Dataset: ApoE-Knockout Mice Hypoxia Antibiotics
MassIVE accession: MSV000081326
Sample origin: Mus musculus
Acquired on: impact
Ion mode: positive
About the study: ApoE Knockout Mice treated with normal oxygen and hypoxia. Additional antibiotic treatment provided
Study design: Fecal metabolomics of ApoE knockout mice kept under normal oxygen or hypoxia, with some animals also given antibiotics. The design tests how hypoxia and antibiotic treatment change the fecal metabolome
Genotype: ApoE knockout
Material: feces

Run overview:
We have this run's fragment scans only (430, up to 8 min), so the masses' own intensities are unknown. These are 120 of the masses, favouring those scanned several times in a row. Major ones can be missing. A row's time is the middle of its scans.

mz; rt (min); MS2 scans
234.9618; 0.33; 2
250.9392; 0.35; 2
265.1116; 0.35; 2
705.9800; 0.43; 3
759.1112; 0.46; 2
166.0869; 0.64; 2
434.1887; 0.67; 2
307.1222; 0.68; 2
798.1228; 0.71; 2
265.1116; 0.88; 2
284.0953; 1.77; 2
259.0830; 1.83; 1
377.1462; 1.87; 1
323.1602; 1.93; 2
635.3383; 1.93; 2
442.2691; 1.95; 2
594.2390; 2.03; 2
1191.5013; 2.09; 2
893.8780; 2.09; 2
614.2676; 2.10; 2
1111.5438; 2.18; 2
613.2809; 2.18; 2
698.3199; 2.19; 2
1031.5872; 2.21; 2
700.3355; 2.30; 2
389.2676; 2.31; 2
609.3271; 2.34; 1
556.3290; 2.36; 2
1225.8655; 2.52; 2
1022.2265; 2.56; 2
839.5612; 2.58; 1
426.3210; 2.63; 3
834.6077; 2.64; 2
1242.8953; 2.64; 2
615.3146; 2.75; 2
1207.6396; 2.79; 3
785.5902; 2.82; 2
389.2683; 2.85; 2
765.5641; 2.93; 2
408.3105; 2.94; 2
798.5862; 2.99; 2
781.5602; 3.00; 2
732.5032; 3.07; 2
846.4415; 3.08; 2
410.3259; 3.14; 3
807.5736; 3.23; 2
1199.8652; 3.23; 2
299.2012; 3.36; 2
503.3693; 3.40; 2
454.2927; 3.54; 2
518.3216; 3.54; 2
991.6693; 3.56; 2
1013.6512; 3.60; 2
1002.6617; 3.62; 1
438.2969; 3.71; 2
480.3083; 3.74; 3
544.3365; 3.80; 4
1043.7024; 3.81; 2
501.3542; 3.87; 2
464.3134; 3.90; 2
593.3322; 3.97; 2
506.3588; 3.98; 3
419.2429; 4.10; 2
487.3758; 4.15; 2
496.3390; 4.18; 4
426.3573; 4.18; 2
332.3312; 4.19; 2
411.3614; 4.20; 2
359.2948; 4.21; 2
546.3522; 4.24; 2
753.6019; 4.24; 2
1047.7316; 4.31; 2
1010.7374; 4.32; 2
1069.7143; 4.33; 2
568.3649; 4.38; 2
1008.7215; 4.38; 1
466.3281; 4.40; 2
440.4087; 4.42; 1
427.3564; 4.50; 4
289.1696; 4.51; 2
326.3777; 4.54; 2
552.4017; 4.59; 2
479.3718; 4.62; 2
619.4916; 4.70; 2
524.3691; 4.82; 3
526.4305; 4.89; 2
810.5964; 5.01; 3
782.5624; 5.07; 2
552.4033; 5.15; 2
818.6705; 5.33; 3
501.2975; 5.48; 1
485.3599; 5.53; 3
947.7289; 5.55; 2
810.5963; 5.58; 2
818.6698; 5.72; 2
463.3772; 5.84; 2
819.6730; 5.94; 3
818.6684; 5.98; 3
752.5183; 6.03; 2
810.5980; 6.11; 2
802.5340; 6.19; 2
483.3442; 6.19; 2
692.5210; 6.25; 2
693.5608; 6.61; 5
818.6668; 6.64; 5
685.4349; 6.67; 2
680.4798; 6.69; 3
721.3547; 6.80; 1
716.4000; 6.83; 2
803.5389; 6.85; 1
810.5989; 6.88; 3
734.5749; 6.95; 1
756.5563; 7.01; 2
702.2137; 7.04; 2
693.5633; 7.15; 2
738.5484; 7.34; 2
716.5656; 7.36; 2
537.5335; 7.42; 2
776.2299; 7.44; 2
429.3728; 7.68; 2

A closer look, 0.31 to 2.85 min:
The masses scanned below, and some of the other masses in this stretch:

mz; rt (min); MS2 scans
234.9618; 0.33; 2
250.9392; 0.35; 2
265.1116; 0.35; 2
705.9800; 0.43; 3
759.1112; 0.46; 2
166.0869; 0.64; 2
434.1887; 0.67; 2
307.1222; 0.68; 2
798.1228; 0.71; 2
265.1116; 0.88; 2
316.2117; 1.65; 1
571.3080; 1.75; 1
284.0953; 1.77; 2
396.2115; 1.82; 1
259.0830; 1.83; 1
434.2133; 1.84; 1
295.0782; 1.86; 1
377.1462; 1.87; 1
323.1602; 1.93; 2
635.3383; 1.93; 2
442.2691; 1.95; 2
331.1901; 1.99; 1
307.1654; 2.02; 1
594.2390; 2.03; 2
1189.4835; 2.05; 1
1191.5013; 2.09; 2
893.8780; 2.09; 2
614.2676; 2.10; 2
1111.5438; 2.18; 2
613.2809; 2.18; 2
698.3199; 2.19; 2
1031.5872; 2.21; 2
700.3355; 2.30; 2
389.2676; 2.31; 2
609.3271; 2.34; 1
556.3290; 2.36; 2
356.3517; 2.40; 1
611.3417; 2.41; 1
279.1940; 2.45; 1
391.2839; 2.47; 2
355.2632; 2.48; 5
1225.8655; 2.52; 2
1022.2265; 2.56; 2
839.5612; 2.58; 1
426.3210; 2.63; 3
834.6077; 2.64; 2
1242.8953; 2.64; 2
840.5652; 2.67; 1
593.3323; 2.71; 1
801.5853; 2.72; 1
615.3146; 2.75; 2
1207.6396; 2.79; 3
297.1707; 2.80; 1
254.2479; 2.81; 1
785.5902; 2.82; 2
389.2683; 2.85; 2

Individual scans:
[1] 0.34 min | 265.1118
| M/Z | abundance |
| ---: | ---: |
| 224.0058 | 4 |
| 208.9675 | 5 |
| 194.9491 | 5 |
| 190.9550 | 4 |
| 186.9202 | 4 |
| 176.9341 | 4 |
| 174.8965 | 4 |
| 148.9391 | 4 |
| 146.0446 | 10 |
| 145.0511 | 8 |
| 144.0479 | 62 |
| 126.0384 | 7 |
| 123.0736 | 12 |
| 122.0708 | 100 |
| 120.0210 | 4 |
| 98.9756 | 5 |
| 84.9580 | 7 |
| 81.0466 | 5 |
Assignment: The ion is C12H17N4OS+. Likely class: Diazines.
Peak assignments:
- 144.0479 = C6H10NOS+
- 126.0384 = C6H8NS+
- 122.0708 = C6H8N3+

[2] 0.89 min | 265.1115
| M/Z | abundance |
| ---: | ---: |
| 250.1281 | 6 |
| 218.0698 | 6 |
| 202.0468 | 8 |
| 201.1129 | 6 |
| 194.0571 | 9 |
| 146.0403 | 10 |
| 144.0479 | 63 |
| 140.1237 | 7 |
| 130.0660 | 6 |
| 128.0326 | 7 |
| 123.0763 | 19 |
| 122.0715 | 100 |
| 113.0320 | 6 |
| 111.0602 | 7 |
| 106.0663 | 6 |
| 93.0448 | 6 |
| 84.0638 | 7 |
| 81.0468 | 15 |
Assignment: The ion is C12H17N4OS+. Likely class: Diazines.
Peak assignments:
- 201.1129 = C11H13N4+
- 144.0479 = C6H10NOS+
- 130.0660 = C9H8N+
- 122.0715 = C6H8N3+
- 106.0663 = C7H8N+
- 93.0448 = C5H5N2+

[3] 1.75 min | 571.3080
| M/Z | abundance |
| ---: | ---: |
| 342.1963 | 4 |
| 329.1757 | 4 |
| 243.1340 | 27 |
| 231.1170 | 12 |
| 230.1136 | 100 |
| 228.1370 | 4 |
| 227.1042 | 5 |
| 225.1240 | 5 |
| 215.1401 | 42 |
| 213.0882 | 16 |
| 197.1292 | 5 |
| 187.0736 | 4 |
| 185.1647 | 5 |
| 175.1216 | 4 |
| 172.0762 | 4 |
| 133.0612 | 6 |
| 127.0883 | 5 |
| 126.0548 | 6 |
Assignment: C25H43N6O9+; most likely C25H42N6O9 as [M+H]+. No structure assigned. Likely class: Polypeptides.
Structure candidates for C25H42N6O9 [M+H]+, most likely first:
- 0.49 CCC(C)C(NC(=O)C(N)CCC(=O)O)C(=O)NC(C(=O)N1CCCC1C(=O)NC(CC(N)=O)C(=O)O)C(C)C
- 0.51 other
Peak assignments:
- 342.1963 = C11H28N5O7+
- 230.1136 = C9H16N3O4+
- 225.1240 = C11H17N2O3+
- 215.1401 = C10H19N2O3+
- 197.1292 = C10H17N2O2+
- 187.0736 = C8H7N6+
- 185.1647 = C10H21N2O+
- 172.0762 = C11H10NO+
- 133.0612 = C4H9N2O3+
- 126.0548 = C6H8NO2+

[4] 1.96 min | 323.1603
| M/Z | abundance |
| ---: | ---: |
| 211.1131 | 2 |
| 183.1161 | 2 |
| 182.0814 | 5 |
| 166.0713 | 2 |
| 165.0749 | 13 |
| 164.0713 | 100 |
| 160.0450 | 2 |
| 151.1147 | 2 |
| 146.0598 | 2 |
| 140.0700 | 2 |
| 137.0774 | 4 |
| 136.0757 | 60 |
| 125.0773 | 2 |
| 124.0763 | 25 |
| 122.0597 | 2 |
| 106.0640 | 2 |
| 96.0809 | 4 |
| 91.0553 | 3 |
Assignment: The ion is C16H23N2O5+.
Peak assignments:
- 182.0814 = C9H12NO3+
- 164.0713 = C9H10NO2+
- 136.0757 = C8H10NO+
- 124.0763 = C7H10NO+
- 96.0809 = C6H10N+

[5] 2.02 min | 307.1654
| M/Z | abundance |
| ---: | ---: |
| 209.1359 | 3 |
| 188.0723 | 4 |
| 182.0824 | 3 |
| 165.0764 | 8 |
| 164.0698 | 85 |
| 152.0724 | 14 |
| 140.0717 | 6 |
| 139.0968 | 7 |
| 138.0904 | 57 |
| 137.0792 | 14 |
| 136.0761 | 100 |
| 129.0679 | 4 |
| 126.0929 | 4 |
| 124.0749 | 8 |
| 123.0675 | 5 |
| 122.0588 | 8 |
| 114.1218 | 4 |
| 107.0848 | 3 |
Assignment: The ion is C16H23N2O4+.
Peak assignments:
- 188.0723 = C11H10NO2+
- 164.0698 = C9H10NO2+
- 140.0717 = C7H10NO2+
- 138.0904 = C8H12NO+
- 136.0761 = C8H10NO+
- 124.0749 = C7H10NO+
- 122.0588 = C7H8NO+

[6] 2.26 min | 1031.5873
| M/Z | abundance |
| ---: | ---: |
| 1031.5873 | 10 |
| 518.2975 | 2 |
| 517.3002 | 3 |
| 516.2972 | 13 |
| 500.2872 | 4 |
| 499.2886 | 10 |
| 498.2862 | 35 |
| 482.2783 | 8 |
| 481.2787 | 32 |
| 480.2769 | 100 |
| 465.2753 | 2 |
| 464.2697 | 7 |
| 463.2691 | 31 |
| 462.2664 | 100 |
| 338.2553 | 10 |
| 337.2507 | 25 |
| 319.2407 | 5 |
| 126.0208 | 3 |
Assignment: The ion is C52H91N2O14S2+. Likely class: Steroids and steroid derivatives.

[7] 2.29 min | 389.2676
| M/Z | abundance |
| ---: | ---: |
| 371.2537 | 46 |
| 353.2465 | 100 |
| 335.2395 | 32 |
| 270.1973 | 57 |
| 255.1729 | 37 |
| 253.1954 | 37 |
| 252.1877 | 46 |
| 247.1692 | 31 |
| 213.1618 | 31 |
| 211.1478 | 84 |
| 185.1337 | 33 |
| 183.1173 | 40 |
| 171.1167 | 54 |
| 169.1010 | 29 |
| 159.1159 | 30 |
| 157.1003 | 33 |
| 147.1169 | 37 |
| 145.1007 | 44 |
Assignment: The ion is C24H37O4+. Likely class: Steroids and steroid derivatives.
Peak assignments:
- 353.2465 = C24H33O2+
- 335.2395 = C24H31O+
- 255.1729 = C18H23O+
- 253.1954 = C19H25+
- 247.1692 = C16H23O2+
- 211.1478 = C16H19+
- 185.1337 = C14H17+
- 183.1173 = C14H15+
- 171.1167 = C13H15+
- 169.1010 = C13H13+
- 159.1159 = C12H15+
- 157.1003 = C12H13+
- 147.1169 = C11H15+
- 145.1007 = C11H13+

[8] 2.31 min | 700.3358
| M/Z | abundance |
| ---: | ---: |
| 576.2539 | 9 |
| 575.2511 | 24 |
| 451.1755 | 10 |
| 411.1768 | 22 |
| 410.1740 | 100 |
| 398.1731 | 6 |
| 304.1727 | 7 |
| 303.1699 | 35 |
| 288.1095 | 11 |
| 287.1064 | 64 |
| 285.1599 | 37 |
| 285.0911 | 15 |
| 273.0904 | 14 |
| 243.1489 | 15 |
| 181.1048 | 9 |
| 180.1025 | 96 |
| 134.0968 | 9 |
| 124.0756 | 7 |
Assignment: C35H50N5O8S+; most likely C35H49N5O8S as [M+H]+. No structure assigned. Likely class: Tetrapyrroles and derivatives.
Structure candidates for C35H49N5O8S [M+H]+, most likely first:
- 0.06 CCC1=C(C)C(Cc2[nH]c(Cc3[nH]c(CC4NC(=O)C(C)=C4CC)c(C)c3CCC(=O)O)c(CCC(=O)NCCS(=O)(=O)O)c2C)NC1=O (in silico)
- 0.05 CCC1=C(C)C(Cc2[nH]c(Cc3[nH]c(CC4NC(=O)C(C)=C4CC)c(C)c3CCC(=O)NCCS(=O)(=O)O)c(CCC(=O)O)c2C)NC1=O (in silico)
- 0.89 other
Peak assignments:
- 303.1699 = C17H23N2O3+
- 243.1489 = C15H19N2O+
- 180.1025 = C10H14NO2+
- 134.0968 = C9H12N+
- 124.0756 = C7H10NO+

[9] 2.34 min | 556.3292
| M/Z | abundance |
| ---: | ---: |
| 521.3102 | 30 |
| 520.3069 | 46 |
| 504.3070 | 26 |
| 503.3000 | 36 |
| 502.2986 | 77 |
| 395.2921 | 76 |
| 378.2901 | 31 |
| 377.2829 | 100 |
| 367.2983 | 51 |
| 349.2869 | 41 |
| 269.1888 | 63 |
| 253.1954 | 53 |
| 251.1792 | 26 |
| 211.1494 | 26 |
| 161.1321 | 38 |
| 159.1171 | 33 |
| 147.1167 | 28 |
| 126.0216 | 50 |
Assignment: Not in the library, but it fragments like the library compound (CC(C=CC(=O)NCCS(=O)(=O)O)C1CCC2C3C(O)C(O)C4CC(O)CCC4(C)C3CCC12C) offset by +42.0470 = +C3H6. That gives C29H49NO7S ([M+H]+). The link is tentative.
Peak assignments:
- 520.3069 = C29H46NO5S+
- 502.2986 = C29H44NO4S+
- 395.2921 = C27H39O2+
- 377.2829 = C27H37O+
- 367.2983 = C26H39O+
- 349.2869 = C26H37+
- 269.1888 = C19H25O+
- 253.1954 = C19H25+
- 251.1792 = C19H23+
- 211.1494 = C16H19+
- 161.1321 = C12H17+
- 159.1171 = C12H15+
- 147.1167 = C11H15+
- 126.0216 = C2H8NO3S+

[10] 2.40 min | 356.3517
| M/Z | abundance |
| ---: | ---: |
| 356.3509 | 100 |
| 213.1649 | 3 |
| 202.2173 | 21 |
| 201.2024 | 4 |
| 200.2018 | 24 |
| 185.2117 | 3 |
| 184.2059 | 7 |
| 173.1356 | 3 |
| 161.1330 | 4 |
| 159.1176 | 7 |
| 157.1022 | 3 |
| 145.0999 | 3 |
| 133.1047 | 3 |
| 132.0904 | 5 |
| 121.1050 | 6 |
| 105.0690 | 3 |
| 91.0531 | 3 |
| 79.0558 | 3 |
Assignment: Best ion formula, uncertain: C22H46NO2+.
Peak assignments:
- 356.3509 = C22H46NO2+ (precursor)
- 202.2173 = C12H28NO+
- 200.2018 = C12H26NO+
- 184.2059 = C12H26N+
- 161.1330 = C12H17+
- 105.0690 = C8H9+
- 91.0531 = C7H7+

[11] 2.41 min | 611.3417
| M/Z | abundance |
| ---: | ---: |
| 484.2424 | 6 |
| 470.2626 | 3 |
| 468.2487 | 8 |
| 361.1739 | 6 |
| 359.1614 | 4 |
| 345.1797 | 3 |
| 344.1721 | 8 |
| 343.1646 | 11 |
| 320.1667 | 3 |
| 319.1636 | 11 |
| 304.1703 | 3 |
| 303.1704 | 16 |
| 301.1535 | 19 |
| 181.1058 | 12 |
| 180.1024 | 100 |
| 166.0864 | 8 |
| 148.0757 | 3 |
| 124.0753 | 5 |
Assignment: Best ion formula, uncertain: C33H47N4O7+.
Structure candidates for C33H46N4O7 [M+H]+, most likely first:
- 0.06 CCC1C(C=C2NC(Cc3[nH]c(CC4NC(=O)C(C(C)O)=C4C)c(C)c3CCC(=O)O)=C(CCC(=O)O)C2C)NC(=O)C1C
- 0.05 CC=C1C(O)NC(Cc2[nH]c(C=c3[nH]c(=C(O)C4NC(=O)C(C)C4CC)c(C)c3CCC(=O)O)c(CCC(=O)O)c2C)C1C
- 0.03 CCC1=C(C)C(Cc2[nH]c(Cc3[nH]c(CC4NC(O)C(C)C4CC)c(C)c3CCC(=O)O)c(CCC(=O)O)c2CO)=NC1=O
- 0.86 other
Peak assignments:
- 484.2424 = C26H34N3O6+
- 468.2487 = C26H34N3O5+
- 344.1721 = C16H26NO7+
- 343.1646 = C19H23N2O4+
- 303.1704 = C17H23N2O3+
- 301.1535 = C17H21N2O3+
- 180.1024 = C10H14NO2+
- 166.0864 = C9H12NO2+
- 124.0753 = C7H10NO+

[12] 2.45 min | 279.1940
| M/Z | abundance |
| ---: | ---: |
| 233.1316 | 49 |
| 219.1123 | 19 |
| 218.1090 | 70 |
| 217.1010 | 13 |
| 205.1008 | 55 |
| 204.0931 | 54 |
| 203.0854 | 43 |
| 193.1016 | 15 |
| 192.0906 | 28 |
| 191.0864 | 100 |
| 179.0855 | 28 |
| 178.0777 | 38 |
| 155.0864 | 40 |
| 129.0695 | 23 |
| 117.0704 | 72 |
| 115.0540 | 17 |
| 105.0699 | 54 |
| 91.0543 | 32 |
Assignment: Low-mass fragments fit 117.0704 C9H9+, 105.0699 C8H9+, 91.0543 C7H7+. Commonly read as 91.0543 (benzyl or tropylium), though other structures fit. No confident formula. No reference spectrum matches.

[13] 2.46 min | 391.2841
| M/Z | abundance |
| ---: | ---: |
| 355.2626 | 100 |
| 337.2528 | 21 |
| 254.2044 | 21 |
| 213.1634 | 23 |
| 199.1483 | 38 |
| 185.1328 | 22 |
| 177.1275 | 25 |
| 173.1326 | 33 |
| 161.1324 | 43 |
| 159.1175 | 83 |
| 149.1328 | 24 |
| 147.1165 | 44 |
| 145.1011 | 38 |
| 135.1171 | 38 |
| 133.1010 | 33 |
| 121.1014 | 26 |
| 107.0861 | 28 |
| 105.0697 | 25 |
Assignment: C24H39O4+; most likely C24H38O4 as [M+H]+. No structure assigned. Likely class: Steroids and steroid derivatives.
Structure candidates, most likely first:
- 0.16 CC(CCC(=O)O)C1CCC2C3CC(=O)C4CC(O)CCC4(C)C3CCC12C as [M+H]+
- 0.06 3beta,7beta-Dihydroxychol-5-en-24-oic Acid, CC(CCC(=O)O)C1CCC2C3C(O)C=C4CC(O)CCC4(C)C3CCC12C as [M+H]+
- 0.04 Muricholic acid, CC(CCC(=O)O)C1CCC2C3C(O)C(O)C4CC(O)CCC4(C)C3CCC12C as [M+H-H2O]+
- 0.04 12alpha-hydroxy-3-oxo-5beta-cholan-24-oate, CC(CCC(=O)O)C1CCC2C3CCC4CC(=O)CCC4(C)C3CC(O)C12C as [M+H]+
- 0.70 other
Peak assignments:
- 355.2626 = C24H35O2+
- 337.2528 = C24H33O+
- 213.1634 = C16H21+
- 199.1483 = C15H19+
- 185.1328 = C14H17+
- 177.1275 = C12H17O+
- 173.1326 = C13H17+
- 161.1324 = C12H17+
- 159.1175 = C12H15+
- 149.1328 = C11H17+
- 147.1165 = C11H15+
- 145.1011 = C11H13+
- 135.1171 = C10H15+
- 133.1010 = C10H13+
- 121.1014 = C9H13+
- 107.0861 = C8H11+
- 105.0697 = C8H9+

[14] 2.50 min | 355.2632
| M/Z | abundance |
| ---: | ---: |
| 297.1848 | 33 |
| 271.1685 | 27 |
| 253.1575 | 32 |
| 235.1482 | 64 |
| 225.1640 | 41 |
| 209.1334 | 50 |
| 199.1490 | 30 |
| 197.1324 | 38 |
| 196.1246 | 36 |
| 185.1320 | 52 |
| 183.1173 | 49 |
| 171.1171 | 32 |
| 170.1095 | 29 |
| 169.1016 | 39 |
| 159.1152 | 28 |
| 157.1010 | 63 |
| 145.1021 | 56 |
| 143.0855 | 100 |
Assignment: The ion is C24H35O2+. May be an in-source fragment.
Peak assignments:
- 297.1848 = C20H25O2+
- 271.1685 = C18H23O2+
- 253.1575 = C18H21O+
- 225.1640 = C17H21+
- 209.1334 = C16H17+
- 199.1490 = C15H19+
- 197.1324 = C15H17+
- 185.1320 = C14H17+
- 183.1173 = C14H15+
- 171.1171 = C13H15+
- 169.1016 = C13H13+
- 157.1010 = C12H13+
- 145.1021 = C11H13+
- 143.0855 = C11H11+

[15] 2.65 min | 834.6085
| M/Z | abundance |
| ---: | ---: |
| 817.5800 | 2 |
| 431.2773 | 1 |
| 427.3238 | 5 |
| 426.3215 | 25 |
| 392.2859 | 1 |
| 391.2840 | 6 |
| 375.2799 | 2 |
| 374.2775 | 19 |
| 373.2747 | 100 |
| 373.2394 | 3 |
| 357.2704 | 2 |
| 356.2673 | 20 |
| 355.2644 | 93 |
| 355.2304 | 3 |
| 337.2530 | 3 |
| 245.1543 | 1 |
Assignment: The ion is C48H84NO10+. Likely class: Steroids and steroid derivatives.
Peak assignments:
- 426.3215 = C24H44NO5+
- 391.2840 = C24H39O4+
- 373.2747 = C24H37O3+
- 355.2644 = C24H35O2+

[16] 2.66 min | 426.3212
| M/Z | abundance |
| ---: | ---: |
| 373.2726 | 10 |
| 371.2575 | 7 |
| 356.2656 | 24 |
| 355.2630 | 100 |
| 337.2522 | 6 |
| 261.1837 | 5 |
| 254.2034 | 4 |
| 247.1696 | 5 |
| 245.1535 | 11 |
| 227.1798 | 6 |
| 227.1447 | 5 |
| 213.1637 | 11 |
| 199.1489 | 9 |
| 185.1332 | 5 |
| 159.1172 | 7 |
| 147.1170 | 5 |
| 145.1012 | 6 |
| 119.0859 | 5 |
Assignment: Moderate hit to cholic acid, C12CC(O)CCC1(C)C1CC(O)C3(C)C(C(C)CCC(=O)O)CCC3C1C(O)C2; C24H40O5 as [M+NH4]+. The formula is firmer than the structure. (Lipids and lipid-like molecules / Steroids and steroid derivatives).
Peak assignments:
- 355.2630 = C24H35O2+
- 337.2522 = C24H33O+
- 227.1798 = C17H23+
- 227.1447 = C16H19O+
- 213.1637 = C16H21+
- 199.1489 = C15H19+
- 185.1332 = C14H17+
- 159.1172 = C12H15+
- 147.1170 = C11H15+
- 145.1012 = C11H13+
- 119.0859 = C9H11+

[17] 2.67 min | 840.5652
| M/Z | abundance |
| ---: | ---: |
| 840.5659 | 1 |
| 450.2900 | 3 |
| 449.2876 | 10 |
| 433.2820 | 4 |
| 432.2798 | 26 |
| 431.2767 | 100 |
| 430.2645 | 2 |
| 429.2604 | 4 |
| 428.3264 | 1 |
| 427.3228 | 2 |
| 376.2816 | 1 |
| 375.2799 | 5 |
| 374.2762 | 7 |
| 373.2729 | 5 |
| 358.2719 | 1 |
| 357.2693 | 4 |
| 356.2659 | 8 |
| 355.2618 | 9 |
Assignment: The ion is C48H80NaO10+. The selected precursor is its M+1 isotope peak.

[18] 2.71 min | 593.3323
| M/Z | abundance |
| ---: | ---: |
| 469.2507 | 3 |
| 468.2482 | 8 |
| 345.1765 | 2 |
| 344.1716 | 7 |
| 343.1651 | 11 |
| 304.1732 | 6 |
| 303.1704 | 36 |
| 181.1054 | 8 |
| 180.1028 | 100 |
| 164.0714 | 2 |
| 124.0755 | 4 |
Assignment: [M+H]+ of C33H44N4O6; best candidate, uncertain: Urobilinogen, CCC1=C(C)C(Cc2[nH]c(Cc3[nH]c(CC4NC(=O)C(C)=C4CC)c(C)c3CCC(=O)O)c(CCC(=O)O)c2C)NC1=O.
Structure candidates for C33H44N4O6 [M+H]+, most likely first:
- 0.69 Urobilinogen, CCC1=C(C)C(Cc2[nH]c(Cc3[nH]c(CC4NC(=O)C(C)=C4CC)c(C)c3CCC(=O)O)c(CCC(=O)O)c2C)NC1=O
- 0.06 CCC1=C(C)C(Cc2[nH]c(Cc3[nH]c(CC4NC(=O)C(CC)=C4C)c(C)c3CCC(=O)O)c(CCC(=O)O)c2C)NC1=O
- 0.25 other
Peak assignments:
- 468.2482 = C26H34N3O5+
- 343.1651 = C19H23N2O4+
- 303.1704 = C17H23N2O3+
- 180.1028 = C10H14NO2+
- 124.0755 = C7H10NO+

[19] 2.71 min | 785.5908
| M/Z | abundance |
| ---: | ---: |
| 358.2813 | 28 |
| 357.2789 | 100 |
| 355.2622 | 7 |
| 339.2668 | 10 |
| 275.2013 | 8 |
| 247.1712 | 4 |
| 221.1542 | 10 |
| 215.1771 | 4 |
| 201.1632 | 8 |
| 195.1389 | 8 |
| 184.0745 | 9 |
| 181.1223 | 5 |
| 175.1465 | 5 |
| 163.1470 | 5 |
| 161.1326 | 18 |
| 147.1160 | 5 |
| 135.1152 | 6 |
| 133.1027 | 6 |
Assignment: The ion is C48H81O8+. Likely class: Steroids and steroid derivatives.
Peak assignments:
- 357.2789 = C24H37O2+
- 355.2622 = C24H35O2+
- 339.2668 = C24H35O+
- 275.2013 = C18H27O2+
- 247.1712 = C16H23O2+
- 221.1542 = C14H21O2+
- 201.1632 = C15H21+
- 195.1389 = C12H19O2+
- 181.1223 = C11H17O2+
- 163.1470 = C12H19+
- 161.1326 = C12H17+
- 147.1160 = C11H15+

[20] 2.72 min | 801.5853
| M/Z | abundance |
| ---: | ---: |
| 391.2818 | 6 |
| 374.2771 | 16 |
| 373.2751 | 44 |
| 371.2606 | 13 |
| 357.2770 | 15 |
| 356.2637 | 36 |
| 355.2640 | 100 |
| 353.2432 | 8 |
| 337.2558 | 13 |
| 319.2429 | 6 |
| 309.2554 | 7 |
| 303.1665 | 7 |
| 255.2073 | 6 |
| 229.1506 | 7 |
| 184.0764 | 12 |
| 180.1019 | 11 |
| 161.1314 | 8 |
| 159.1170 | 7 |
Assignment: C48H81O9+; most likely C48H80O9 as [M+H]+. No structure assigned. This scan alone may not settle the call.
Structure candidates for C48H80O9 [M+H]+, most likely first:
- 0.25 CC(CCC(=O)O)C1CCC(C)C2C(O)CC3CC(OC(=O)CCC(C)C4CCC5C6C(O)CC7CC(O)CCC7(C)C6CC(O)C45C)CCC3(C)C2CC(O)C1
- 0.75 other
Peak assignments:
- 391.2818 = C24H39O4+
- 373.2751 = C24H37O3+
- 371.2606 = C24H35O3+
- 357.2770 = C24H37O2+
- 355.2640 = C24H35O2+
- 319.2429 = C24H31+
- 309.2554 = C23H33+
- 161.1314 = C12H17+
- 159.1170 = C12H15+

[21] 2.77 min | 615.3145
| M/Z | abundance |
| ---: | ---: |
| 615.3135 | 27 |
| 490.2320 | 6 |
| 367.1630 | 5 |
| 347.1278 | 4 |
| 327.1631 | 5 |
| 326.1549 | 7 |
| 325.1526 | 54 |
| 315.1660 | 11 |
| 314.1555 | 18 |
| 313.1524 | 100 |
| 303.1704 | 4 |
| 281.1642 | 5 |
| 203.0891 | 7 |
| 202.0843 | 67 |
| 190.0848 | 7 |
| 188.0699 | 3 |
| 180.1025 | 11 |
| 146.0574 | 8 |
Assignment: Elutes with scan 18, and together they fit one molecule, C33H44N4O6, as [M+H]+ there and [M+Na]+ here. [M+Na]+ of C33H44N4O6, probably Urobilinogen, CCC1=C(C)C(Cc2[nH]c(Cc3[nH]c(CC4NC(=O)C(C)=C4CC)c(C)c3CCC(=O)O)c(CCC(=O)O)c2C)NC1=O. Likely class: Tetrapyrroles and derivatives.
Structure candidates for C33H44N4O6 [M+Na]+, most likely first:
- 0.71 Urobilinogen, CCC1=C(C)C(Cc2[nH]c(Cc3[nH]c(CC4NC(=O)C(C)=C4CC)c(C)c3CCC(=O)O)c(CCC(=O)O)c2C)NC1=O
- 0.08 CCC1=C(C)C(Cc2[nH]c(Cc3[nH]c(CC4NC(=O)C(CC)=C4C)c(C)c3CCC(=O)O)c(CCC(=O)O)c2C)NC1=O
- 0.21 other
Peak assignments:
- 615.3135 = C33H44N4NaO6+ (precursor)
- 202.0843 = C10H13NNaO2+
- 190.0848 = C9H13NNaO2+
- 180.1025 = C10H14NO2+

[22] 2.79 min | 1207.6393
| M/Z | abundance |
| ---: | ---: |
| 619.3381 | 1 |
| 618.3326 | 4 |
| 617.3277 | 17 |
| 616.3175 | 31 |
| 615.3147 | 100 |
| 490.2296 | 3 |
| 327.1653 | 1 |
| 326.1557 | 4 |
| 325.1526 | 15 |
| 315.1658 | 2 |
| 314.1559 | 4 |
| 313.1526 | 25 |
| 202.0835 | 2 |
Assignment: Comes out with scan 21, and together they fit one molecule, C33H44N4O6, as [M+Na]+ there and [2M+Na]+ here. So this ion is probably C66H88N8NaO12+.

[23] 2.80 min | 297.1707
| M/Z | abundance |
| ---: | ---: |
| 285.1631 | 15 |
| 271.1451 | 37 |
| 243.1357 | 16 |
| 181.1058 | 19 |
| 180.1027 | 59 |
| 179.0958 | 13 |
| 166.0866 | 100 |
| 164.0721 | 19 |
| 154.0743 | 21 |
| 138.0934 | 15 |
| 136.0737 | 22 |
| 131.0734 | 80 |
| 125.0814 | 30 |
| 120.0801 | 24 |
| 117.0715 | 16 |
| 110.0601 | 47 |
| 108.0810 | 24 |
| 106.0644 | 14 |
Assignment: Low-mass fragments fit 108.0810 C7H10N+. No confident formula. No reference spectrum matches.

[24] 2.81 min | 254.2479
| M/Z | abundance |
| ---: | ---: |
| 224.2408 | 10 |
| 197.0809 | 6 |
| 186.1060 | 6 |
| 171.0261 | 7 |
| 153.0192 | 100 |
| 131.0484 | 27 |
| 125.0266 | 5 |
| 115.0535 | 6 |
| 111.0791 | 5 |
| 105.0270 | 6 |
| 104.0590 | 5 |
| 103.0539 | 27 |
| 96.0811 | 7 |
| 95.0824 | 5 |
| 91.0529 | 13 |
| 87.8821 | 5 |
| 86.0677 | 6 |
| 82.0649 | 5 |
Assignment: Best ion formula, uncertain: C16H32NO+. Another ion of the same compound would help confirm this. Much of the strong signal is not assigned to this ion.

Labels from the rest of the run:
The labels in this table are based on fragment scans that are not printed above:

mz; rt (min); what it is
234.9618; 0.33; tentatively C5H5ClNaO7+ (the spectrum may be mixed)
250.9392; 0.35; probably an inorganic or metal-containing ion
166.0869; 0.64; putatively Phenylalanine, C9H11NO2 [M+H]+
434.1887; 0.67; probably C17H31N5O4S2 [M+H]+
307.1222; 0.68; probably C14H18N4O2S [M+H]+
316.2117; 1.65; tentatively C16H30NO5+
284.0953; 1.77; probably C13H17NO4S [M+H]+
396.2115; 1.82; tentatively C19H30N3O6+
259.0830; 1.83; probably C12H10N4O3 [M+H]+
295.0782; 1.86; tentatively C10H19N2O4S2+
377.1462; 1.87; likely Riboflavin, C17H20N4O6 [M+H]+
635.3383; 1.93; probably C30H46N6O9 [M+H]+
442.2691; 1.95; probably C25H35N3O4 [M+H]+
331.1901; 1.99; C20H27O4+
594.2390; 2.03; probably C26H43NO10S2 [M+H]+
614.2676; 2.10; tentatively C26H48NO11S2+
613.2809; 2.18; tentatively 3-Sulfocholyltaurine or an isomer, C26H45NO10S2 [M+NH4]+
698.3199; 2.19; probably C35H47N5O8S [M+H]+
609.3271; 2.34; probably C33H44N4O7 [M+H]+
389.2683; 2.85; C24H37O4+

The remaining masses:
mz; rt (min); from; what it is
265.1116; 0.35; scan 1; C12H17N4OS+
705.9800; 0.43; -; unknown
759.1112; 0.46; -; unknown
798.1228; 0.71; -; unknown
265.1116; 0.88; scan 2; C12H17N4OS+
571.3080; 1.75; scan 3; probably C25H42N6O9 [M+H]+
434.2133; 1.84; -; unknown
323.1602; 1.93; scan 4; C16H23N2O5+
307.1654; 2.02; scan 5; C16H23N2O4+
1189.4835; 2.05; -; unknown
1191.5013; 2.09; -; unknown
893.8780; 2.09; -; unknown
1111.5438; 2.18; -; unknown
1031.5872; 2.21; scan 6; C52H91N2O14S2+
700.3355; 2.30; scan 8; probably C35H49N5O8S [M+H]+
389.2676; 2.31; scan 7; C24H37O4+
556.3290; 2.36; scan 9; probably C29H49NO7S [M+H]+
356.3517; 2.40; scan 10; tentatively C22H46NO2+
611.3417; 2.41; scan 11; tentatively C33H47N4O7+
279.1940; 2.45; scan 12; unknown
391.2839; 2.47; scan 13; probably C24H38O4 [M+H]+
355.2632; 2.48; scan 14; C24H35O2+
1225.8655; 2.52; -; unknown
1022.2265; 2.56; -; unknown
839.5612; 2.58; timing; probably [2M+Na]+ of the molecule that gives 426.3210 (tentatively cholic acid or an isomer)
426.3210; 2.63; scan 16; tentatively cholic acid or an isomer, C24H40O5 [M+NH4]+
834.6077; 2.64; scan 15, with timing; probably [2M+NH4]+ of the molecule that gives 426.3210 (tentatively cholic acid or an isomer)
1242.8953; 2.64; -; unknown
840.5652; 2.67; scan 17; perhaps an isotope peak of C48H80NaO10+
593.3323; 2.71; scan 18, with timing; probably [M+H]+ of the molecule that gives 615.3146 (likely Urobilinogen)
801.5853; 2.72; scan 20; probably C48H80O9 [M+H]+
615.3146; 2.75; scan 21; likely Urobilinogen, C33H44N4O6 [M+Na]+
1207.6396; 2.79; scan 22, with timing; probably [2M+Na]+ of the molecule that gives 615.3146 (likely Urobilinogen)
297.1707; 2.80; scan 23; unknown
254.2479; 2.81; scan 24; tentatively C16H32NO+ (the spectrum may be mixed)
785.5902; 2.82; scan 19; C48H81O8+

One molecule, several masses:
- At 2.63 min, 3 masses probably come from one molecule, tentatively cholic acid or an isomer (C24H40O5): 426.3210 [M+NH4]+, 839.5612 [2M+Na]+ and 834.6077 [2M+NH4]+.
- At 2.75 min, 3 masses probably come from one molecule, likely Urobilinogen (C33H44N4O6): 615.3146 [M+Na]+, 593.3323 [M+H]+ and 1207.6396 [2M+Na]+.